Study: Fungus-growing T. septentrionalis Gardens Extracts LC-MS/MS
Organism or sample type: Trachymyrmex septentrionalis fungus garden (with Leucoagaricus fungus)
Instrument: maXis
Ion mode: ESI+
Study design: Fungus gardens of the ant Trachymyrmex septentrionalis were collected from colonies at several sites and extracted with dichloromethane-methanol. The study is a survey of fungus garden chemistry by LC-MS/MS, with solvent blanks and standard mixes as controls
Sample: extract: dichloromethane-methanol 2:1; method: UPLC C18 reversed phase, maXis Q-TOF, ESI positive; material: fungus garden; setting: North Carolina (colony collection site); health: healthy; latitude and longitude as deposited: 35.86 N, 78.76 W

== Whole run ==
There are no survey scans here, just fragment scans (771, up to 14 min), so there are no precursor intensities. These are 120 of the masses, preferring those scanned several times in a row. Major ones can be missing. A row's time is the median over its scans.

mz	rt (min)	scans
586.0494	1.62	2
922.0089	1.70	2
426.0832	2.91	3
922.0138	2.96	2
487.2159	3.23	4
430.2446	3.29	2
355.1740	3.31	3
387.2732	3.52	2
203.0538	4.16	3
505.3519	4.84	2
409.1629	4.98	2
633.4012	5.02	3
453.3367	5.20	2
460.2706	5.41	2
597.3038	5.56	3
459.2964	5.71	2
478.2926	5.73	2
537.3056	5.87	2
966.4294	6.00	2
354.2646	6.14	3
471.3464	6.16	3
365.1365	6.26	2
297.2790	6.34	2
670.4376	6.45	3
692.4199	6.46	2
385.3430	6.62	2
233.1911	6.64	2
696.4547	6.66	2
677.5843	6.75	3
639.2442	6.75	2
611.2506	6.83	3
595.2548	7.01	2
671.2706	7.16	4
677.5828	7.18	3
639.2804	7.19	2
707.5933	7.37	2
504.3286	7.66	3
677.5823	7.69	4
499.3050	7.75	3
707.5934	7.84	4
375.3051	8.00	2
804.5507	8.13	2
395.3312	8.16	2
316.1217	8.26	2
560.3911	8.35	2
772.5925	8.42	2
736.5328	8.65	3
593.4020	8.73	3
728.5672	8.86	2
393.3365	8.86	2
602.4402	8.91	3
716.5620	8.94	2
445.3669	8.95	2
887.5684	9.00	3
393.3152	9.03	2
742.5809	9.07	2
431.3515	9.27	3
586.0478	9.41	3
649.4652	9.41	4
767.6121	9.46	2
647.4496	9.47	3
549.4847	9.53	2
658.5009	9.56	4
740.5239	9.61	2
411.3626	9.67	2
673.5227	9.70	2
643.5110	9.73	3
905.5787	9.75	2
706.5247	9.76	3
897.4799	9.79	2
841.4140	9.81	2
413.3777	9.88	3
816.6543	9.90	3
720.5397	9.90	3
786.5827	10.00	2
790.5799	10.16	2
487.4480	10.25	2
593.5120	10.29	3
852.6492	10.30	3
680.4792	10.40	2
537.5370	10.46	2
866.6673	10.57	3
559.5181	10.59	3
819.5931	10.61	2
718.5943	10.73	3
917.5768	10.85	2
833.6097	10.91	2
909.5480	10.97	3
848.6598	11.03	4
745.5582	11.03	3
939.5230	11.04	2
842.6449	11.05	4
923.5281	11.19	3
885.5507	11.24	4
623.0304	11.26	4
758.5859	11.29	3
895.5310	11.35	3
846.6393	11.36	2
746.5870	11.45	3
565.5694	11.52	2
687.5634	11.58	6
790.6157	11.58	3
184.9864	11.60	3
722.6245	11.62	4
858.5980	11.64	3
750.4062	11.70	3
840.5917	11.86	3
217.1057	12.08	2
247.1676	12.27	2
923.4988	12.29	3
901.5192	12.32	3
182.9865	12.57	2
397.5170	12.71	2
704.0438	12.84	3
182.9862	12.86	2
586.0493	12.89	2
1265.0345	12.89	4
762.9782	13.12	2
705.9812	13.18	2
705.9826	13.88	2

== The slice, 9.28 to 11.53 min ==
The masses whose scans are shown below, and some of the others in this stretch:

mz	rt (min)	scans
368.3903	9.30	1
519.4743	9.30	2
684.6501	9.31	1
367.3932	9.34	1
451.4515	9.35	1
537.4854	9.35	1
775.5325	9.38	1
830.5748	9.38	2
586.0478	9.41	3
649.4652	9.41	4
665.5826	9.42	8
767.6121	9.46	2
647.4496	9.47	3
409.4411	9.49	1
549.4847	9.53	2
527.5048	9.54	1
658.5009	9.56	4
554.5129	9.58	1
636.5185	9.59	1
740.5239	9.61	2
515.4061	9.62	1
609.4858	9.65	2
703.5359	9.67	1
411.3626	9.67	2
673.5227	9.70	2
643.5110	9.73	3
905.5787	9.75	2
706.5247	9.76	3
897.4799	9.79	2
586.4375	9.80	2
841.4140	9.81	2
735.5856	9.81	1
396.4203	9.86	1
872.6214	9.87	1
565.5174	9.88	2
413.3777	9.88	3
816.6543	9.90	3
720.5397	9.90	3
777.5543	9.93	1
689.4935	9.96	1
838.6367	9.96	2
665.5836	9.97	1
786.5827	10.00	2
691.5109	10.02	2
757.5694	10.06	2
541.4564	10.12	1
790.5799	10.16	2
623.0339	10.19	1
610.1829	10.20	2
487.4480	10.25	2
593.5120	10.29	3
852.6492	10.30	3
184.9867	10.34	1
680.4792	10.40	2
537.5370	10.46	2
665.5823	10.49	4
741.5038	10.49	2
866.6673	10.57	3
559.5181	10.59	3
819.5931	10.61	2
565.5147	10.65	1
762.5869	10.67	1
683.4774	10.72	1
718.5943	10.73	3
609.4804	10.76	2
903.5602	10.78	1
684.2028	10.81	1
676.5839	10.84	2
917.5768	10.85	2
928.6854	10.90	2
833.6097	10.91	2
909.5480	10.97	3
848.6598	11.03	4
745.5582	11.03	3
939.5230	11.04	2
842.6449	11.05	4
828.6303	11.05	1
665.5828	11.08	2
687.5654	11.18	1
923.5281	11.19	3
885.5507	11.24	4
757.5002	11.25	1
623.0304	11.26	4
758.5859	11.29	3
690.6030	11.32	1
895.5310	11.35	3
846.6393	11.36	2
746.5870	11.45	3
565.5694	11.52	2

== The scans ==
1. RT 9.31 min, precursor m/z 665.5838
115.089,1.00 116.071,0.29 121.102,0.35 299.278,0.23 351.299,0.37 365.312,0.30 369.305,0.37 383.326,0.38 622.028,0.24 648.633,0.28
Tentative composition C40H77N2O5+. A better scan would help confirm this. Some main peaks are unassigned, so the spectrum may be mixed.

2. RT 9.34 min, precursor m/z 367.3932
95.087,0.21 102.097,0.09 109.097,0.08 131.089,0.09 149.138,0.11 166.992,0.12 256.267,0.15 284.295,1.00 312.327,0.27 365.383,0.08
By mass alone: 95.087 C7H11+.

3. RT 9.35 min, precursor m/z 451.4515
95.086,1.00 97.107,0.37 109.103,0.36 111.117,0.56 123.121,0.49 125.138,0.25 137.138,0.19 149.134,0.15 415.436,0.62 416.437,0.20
Tentative composition C30H59O2+.

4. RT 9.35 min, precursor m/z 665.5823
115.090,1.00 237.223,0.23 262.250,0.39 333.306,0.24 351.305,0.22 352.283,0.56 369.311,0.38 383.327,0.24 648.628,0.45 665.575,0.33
Tentative composition C40H77N2O5+. A better scan would help confirm this.

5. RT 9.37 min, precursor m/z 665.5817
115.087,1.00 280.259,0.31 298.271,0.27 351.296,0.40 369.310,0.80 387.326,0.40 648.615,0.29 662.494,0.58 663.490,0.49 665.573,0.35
Tentative composition C40H77N2O5+.

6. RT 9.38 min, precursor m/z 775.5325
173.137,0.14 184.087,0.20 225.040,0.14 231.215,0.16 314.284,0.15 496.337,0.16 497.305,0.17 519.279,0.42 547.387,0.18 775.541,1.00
No confident match or formula.

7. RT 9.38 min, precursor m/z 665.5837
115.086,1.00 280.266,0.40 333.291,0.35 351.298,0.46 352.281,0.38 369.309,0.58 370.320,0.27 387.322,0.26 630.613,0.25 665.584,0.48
Tentative composition C40H77N2O5+. A better scan would help confirm this.
Structure candidates for C40H76N2O5 [M+H]+, most likely first:
CCCCCCCCCCCCCC(CC(=O)NC(CCCN)C(=O)O)OC(=O)CCCCCCCCCC1CC1CCCCCC (0.10)
CCCCCCCCCC=CCCCCCCCC(=O)OC(CCCCCCCC)CCCCCCC(=O)NC(CCCN)C(=O)O (0.07)
CCCCCCCCC=CCCCCCCCC(=O)OC(CCCCCCCC)CCCCCCCC(=O)NC(CCCN)C(=O)O (0.03)
something else (0.80)
Assigned peaks:
115.086 C5H11N2O+
280.266 C18H34NO+
333.291 C21H37N2O+
351.298 C21H39N2O2+
369.309 C21H41N2O3+
387.322 C21H43N2O4+
665.584 C40H77N2O5+ (precursor)

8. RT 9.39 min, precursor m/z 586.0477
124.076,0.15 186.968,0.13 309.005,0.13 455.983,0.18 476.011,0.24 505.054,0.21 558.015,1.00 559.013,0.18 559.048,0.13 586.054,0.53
Precursor loses C2H4 to 558.015.

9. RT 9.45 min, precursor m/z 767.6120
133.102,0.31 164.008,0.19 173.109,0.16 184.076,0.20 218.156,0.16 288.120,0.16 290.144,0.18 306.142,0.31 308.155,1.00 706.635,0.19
By mass alone: 133.102 C10H13+.

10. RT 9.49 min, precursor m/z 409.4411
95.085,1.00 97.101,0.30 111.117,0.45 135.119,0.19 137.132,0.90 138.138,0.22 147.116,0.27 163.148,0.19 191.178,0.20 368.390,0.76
By mass alone: 163.148 C12H19+, 137.132 C10H17+, 111.117 C8H15+, 97.101 C7H13+, 95.085 C7H11+.

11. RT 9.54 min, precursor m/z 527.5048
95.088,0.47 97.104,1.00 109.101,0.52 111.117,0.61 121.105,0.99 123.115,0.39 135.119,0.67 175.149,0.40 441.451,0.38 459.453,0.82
By mass alone: 111.117 C8H15+, 109.101 C8H13+.

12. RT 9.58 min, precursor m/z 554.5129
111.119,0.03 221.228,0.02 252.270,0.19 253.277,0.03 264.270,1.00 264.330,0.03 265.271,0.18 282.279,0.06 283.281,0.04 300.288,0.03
Ion C34H68NO4+, likely [M+H]+ of C34H67NO4; structure open.
Assigned peaks:
252.270 C17H34N+
264.270 C18H34N+
282.279 C18H36NO+

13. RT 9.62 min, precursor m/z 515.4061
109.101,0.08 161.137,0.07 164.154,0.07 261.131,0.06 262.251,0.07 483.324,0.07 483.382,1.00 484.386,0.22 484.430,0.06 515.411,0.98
[M+Na]+ of C31H56O4; best candidate, uncertain: COC(C)(C)CCCC(C)(O)C1CCC2(C)C1C(O)CC1C3(C)CCC(O)C(C)(C)C3CCC12C. A better scan would help confirm this.
Structure candidates for C31H56O4 [M+Na]+, most likely first:
COC(C)(C)CCCC(C)(O)C1CCC2(C)C1C(O)CC1C3(C)CCC(O)C(C)(C)C3CCC12C (0.64)
something else (0.36)
Assigned peaks:
109.101 C8H13+
483.382 C30H52NaO3+ loss of CH4O
515.411 C31H56NaO4+ (precursor)

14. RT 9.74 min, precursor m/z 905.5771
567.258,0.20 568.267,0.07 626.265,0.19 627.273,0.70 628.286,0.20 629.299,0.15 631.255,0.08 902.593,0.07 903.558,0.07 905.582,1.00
Tentative composition C55H77N4O7+.

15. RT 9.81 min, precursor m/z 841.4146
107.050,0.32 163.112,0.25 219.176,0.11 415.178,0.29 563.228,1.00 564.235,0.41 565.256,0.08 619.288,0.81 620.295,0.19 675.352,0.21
[M+H]+ of C49H60O12; best candidate, uncertain: CC(C)(C)c1cc(CCC(=O)OCC(COC(=O)CCc2ccc(O)cc2)(COC(=O)CCc2ccc(O)cc2)COC(=O)CCc2ccc(O)cc2)cc(C(C)(C)C)c1O.
Structure candidates for C49H60O12 [M+H]+, most likely first:
CC(C)(C)c1cc(CCC(=O)OCC(COC(=O)CCc2ccc(O)cc2)(COC(=O)CCc2ccc(O)cc2)COC(=O)CCc2ccc(O)cc2)cc(C(C)(C)C)c1O (0.62)
something else (0.38)
Assigned peaks:
107.050 C7H7O+
163.112 C11H15O+
219.176 C15H23O+
563.228 C32H35O9+
564.235 C32H36O9+•
565.256 C36H37O6+
619.288 C36H43O9+
620.295 C36H44O9+•

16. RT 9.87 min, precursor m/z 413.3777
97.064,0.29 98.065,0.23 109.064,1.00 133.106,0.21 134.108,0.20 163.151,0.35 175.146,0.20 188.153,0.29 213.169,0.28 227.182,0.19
Tentative composition C29H49O+. Some main peaks are unassigned, so the spectrum may be mixed.

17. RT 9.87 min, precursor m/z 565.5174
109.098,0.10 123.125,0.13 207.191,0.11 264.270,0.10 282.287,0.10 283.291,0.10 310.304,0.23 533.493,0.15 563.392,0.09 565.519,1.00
Precursor loses CH4O to 533.493.

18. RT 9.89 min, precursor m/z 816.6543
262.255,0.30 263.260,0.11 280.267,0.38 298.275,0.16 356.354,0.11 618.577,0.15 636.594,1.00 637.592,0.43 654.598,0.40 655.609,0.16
Tentatively the lipid HexCer 40:1;O4 (C46H89NO10, [M+H]+).
Assigned peaks:
262.255 C18H32N+
298.275 C18H36NO2+
356.354 C22H46NO2+
618.577 C44H74O+•
636.594 C40H78NO4+
637.592 C44H77O2+
654.598 C44H78O3+•

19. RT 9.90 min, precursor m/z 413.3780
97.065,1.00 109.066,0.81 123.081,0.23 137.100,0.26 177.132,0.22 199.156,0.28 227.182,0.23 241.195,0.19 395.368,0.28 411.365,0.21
Composition C29H49O+; not identified further. Some main peaks are unassigned, so the spectrum may be mixed.

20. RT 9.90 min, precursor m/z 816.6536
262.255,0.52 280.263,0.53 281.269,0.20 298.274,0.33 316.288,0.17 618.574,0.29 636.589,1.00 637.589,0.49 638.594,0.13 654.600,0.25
Tentatively the lipid HexCer 40:1;O4 (C46H89NO10, [M+H]+).
Assigned peaks:
262.255 C18H32N+
280.263 C18H34NO+
298.274 C18H36NO2+
618.574 C44H74O+•
636.589 C40H78NO4+
637.589 C44H77O2+
654.600 C40H80NO5+

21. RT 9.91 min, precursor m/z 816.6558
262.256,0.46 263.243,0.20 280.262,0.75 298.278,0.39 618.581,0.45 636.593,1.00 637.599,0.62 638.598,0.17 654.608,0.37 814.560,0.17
Ion C46H90NO10+, likely [M+H]+ of C46H89NO10; structure open. A better scan would help confirm this.
Assigned peaks:
280.262 C18H34NO+
618.581 C40H76NO3+
636.593 C40H78NO4+
654.608 C40H80NO5+

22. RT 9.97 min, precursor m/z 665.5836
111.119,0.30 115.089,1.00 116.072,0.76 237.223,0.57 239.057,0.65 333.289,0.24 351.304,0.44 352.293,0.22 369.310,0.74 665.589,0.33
Tentative composition C40H77N2O5+. This spectrum alone may not be enough to confirm it. Some main peaks are unassigned, so the spectrum may be mixed.

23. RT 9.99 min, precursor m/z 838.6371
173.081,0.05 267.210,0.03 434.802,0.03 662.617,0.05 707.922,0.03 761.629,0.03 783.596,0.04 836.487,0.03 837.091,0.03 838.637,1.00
Elutes with scan 18, and together they fit one molecule, C46H89NO10, as [M+H]+ there and [M+Na]+ here. So this ion is probably C46H89NNaO10+.

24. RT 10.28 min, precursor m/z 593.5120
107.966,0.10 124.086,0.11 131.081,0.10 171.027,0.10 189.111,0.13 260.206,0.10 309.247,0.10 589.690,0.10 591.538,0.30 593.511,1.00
By mass alone: 131.081 C5H11N2O2+.

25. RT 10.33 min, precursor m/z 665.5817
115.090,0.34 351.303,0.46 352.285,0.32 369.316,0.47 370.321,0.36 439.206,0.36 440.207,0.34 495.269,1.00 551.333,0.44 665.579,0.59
Not annotated.

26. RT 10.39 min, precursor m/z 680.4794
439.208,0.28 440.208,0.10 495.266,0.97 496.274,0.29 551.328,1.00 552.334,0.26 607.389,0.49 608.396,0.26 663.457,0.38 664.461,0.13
Likely Tris(2,4-di-tert-butylphenyl)phosphate, CC(C)(C)c1ccc(OP(=O)(Oc2ccc(C(C)(C)C)cc2C(C)(C)C)Oc2ccc(C(C)(C)C)cc2C(C)(C)C)c(C(C)(C)C)c1 (C42H63O4P, [M+NH4]+). Likely class: Organic phosphoric acids and derivatives.
Structure candidates for C42H63O4P [M+NH4]+, most likely first:
Tris(2,4-di-tert-butylphenyl)phosphate, CC(C)(C)c1ccc(OP(=O)(Oc2ccc(C(C)(C)C)cc2C(C)(C)C)Oc2ccc(C(C)(C)C)cc2C(C)(C)C)c(C(C)(C)C)c1 (0.79)
something else (0.21)
Assigned peaks:
495.266 C30H40O4P+
496.274 C30H41O4P+•
551.328 C34H48O4P+
607.389 C38H56O4P+ loss of C4H11N
608.396 C38H57O4P+•
663.457 C42H64O4P+ loss of NH3

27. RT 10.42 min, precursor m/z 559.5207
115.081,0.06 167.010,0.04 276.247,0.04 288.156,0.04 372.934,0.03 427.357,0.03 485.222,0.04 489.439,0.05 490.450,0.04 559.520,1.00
Tentative composition C34H68N2NaO2+. This ion alone may not settle the call.

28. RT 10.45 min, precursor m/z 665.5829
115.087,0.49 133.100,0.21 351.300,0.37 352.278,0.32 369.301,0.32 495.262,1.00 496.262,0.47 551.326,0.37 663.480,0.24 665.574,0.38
Tentative composition C40H77N2O5+. This spectrum alone may not be enough to confirm it.

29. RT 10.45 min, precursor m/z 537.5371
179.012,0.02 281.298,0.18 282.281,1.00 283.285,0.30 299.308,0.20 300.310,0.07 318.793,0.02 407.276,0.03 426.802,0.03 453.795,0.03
Ion C34H69N2O2+, likely [M+H]+ of C34H68N2O2; structure open. A better scan would help confirm this.
Structure candidates for C34H68N2O2 [M+H]+, most likely first:
N-[2-(hexadecanoylamino)ethyl]hexadecanamide, CCCCCCCCCCCCCCCC(=O)NCCNC(=O)CCCCCCCCCCCCCCC (0.45)
something else (0.55)
Assigned peaks:
282.281 C18H36NO+
299.308 C18H39N2O+

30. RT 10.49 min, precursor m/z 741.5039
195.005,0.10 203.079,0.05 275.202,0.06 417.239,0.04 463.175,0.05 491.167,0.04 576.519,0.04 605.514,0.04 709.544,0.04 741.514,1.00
Tentative composition C39H75NaO9P+.

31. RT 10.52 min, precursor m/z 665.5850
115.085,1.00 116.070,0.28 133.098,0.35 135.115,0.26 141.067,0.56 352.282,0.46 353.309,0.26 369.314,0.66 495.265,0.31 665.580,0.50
By mass alone: 116.070 C5H10NO2+.

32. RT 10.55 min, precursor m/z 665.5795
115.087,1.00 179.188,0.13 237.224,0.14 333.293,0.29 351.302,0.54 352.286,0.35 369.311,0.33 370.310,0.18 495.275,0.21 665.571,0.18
Tentative composition C40H77N2O5+. Likely class: Carboxylic acids and derivatives.
Structure candidates for C40H76N2O5 [M+H]+, most likely first:
CCCCCCCCCCCCCC(CC(=O)NC(CCCN)C(=O)O)OC(=O)CCCCCCCCCC1CC1CCCCCC (0.19)
CCCCCCCCCC=CCCCCCCCC(=O)OC(CCCCCCCC)CCCCCCC(=O)NC(CCCN)C(=O)O (0.07)
something else (0.74)
Assigned peaks:
115.087 C5H11N2O+
333.293 C21H37N2O+
351.302 C21H39N2O2+
352.286 C21H38NO3+
369.311 C21H41N2O3+

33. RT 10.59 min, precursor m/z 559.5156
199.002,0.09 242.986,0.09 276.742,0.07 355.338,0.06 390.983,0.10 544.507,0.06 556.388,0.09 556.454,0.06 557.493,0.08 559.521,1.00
Tentative composition C34H68N2NaO2+. This ion alone may not settle the call.

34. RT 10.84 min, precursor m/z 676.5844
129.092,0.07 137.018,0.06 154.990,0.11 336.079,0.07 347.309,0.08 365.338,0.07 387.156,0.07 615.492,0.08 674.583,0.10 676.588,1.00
Tentative composition C40H79NNaO5+. This ion alone may not settle the call.

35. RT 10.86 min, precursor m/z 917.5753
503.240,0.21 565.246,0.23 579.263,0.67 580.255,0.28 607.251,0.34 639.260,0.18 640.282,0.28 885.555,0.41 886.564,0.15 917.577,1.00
Precursor loses CH4O to 885.555.

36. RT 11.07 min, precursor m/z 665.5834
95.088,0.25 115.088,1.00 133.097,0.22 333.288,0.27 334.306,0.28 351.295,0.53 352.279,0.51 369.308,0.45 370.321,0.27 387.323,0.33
Tentative composition C40H77N2O5+.

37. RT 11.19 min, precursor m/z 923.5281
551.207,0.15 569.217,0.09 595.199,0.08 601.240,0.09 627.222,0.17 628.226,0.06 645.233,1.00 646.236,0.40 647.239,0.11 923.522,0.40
Ion C55H72N4NaO7+, likely [M+Na]+ of C55H72N4O7; structure open. Likely class: Tetrapyrroles and derivatives. This ion alone may not settle the call.
Assigned peaks:
595.199 C34H28N4NaO5+
627.222 C35H32N4NaO6+
923.522 C55H72N4NaO7+ (precursor)

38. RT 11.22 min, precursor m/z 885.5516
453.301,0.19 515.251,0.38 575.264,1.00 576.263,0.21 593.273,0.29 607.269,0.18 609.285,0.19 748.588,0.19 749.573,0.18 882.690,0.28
Tentative composition C55H73N4O6+. Likely class: Tetrapyrroles and derivatives.
Assigned peaks:
515.251 C31H35N2O5+
575.264 C35H35N4O4+
576.263 C36H36N2O5+•
593.273 C35H37N4O5+
607.269 C36H37N3O6+•

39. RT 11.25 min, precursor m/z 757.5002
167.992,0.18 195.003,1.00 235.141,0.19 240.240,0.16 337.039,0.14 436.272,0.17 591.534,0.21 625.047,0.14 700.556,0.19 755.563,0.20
Tentative composition C39H75NaO10P+.

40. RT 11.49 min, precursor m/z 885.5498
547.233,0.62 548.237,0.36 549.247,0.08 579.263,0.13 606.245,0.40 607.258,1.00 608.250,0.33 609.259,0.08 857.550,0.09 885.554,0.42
Ion C55H73N4O6+, likely [M+H]+ of C55H72N4O6; structure open. Likely class: Tetrapyrroles and derivatives.
Assigned peaks:
547.233 C33H31N4O4+
549.247 C33H33N4O4+
579.263 C34H35N4O5+
606.245 C35H34N4O6+•
607.258 C35H35N4O6+
885.554 C55H73N4O6+ (precursor)

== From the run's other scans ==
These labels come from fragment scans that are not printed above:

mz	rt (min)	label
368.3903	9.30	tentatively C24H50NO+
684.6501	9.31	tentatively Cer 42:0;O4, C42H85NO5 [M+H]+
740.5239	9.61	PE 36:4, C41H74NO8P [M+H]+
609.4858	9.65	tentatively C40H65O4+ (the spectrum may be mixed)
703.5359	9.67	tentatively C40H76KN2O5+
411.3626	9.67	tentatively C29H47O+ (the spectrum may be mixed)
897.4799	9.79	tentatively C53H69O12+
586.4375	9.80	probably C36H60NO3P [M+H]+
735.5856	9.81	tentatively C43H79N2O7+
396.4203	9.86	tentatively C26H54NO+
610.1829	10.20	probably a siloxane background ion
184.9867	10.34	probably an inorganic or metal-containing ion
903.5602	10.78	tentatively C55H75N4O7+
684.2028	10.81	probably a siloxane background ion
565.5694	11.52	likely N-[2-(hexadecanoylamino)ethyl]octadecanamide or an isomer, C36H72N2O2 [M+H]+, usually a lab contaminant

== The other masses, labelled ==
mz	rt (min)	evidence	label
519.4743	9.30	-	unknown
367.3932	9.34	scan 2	unknown
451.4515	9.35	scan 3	tentatively C30H59O2+
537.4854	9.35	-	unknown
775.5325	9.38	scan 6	unknown
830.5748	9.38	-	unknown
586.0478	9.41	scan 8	unknown
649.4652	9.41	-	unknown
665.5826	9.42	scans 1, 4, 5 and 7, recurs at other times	tentatively C40H77N2O5+ (the spectrum may be mixed) (perhaps background, or a peak's tail)
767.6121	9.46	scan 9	unknown
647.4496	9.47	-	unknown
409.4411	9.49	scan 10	unknown
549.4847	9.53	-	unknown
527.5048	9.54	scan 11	unknown
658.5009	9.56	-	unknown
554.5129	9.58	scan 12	probably C34H67NO4 [M+H]+
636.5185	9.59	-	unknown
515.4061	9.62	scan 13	tentatively COC(C)(C)CCCC(C)(O)C1CCC2(C)C1C(O)CC1C3(C)CCC(O)C(C)(C)C3CCC12C, C31H56O4 [M+Na]+
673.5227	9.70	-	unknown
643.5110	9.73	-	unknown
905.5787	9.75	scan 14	tentatively C55H77N4O7+
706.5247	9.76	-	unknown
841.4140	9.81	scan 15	tentatively CC(C)(C)c1cc(CCC(=O)OCC(COC(=O)CCc2ccc(O)cc2)(COC(=O)CCc2ccc(O)cc2)COC(=O)CCc2ccc(O)cc2)cc(C(C)(C)C)c1O, C49H60O12 [M+H]+, usually a lab contaminant
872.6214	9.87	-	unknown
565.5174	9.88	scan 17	unknown
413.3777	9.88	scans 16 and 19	tentatively C29H49O+ (the spectrum may be mixed)
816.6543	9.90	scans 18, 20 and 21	tentatively HexCer 40:1;O4, C46H89NO10 [M+H]+
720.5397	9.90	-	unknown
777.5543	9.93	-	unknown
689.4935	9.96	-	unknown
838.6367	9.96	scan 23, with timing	probably [M+Na]+ of the molecule that gives 816.6543 (tentatively HexCer 40:1;O4)
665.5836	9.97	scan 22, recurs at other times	tentatively C40H77N2O5+ (the spectrum may be mixed) (perhaps background, or a peak's tail)
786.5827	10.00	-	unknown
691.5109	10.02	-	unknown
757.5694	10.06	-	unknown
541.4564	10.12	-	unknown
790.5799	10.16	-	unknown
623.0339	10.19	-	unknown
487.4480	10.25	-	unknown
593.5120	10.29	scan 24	unknown
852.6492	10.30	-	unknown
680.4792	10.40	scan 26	likely Tris(2,4-di-tert-butylphenyl)phosphate, C42H63O4P [M+NH4]+, usually a lab contaminant
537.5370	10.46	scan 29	probably C34H68N2O2 [M+H]+
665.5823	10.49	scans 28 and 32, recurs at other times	tentatively C40H77N2O5+ (perhaps background, or a peak's tail)
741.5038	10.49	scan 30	tentatively C39H75NaO9P+
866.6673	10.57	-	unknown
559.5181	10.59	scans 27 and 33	tentatively C34H68N2NaO2+
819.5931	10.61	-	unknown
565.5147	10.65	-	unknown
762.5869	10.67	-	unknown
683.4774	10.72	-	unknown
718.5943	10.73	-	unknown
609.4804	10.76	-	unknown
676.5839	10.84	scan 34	tentatively C40H79NNaO5+
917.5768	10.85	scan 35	unknown
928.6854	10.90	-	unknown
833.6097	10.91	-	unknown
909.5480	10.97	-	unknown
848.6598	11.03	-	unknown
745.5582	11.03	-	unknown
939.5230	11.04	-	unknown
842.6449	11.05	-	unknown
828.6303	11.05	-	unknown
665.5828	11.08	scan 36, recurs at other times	tentatively C40H77N2O5+ (perhaps background, or a peak's tail)
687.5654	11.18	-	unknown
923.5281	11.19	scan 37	probably C55H72N4O7 [M+Na]+
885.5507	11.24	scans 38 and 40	probably C55H72N4O6 [M+H]+
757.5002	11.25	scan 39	tentatively C39H75NaO10P+
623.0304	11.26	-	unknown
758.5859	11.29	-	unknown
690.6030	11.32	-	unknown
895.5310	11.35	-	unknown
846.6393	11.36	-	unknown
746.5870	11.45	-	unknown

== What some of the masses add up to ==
- At 9.90 min, 2 masses probably come from one molecule, tentatively HexCer 40:1;O4 (C46H89NO10): 816.6543 [M+H]+ and 838.6367 [M+Na]+.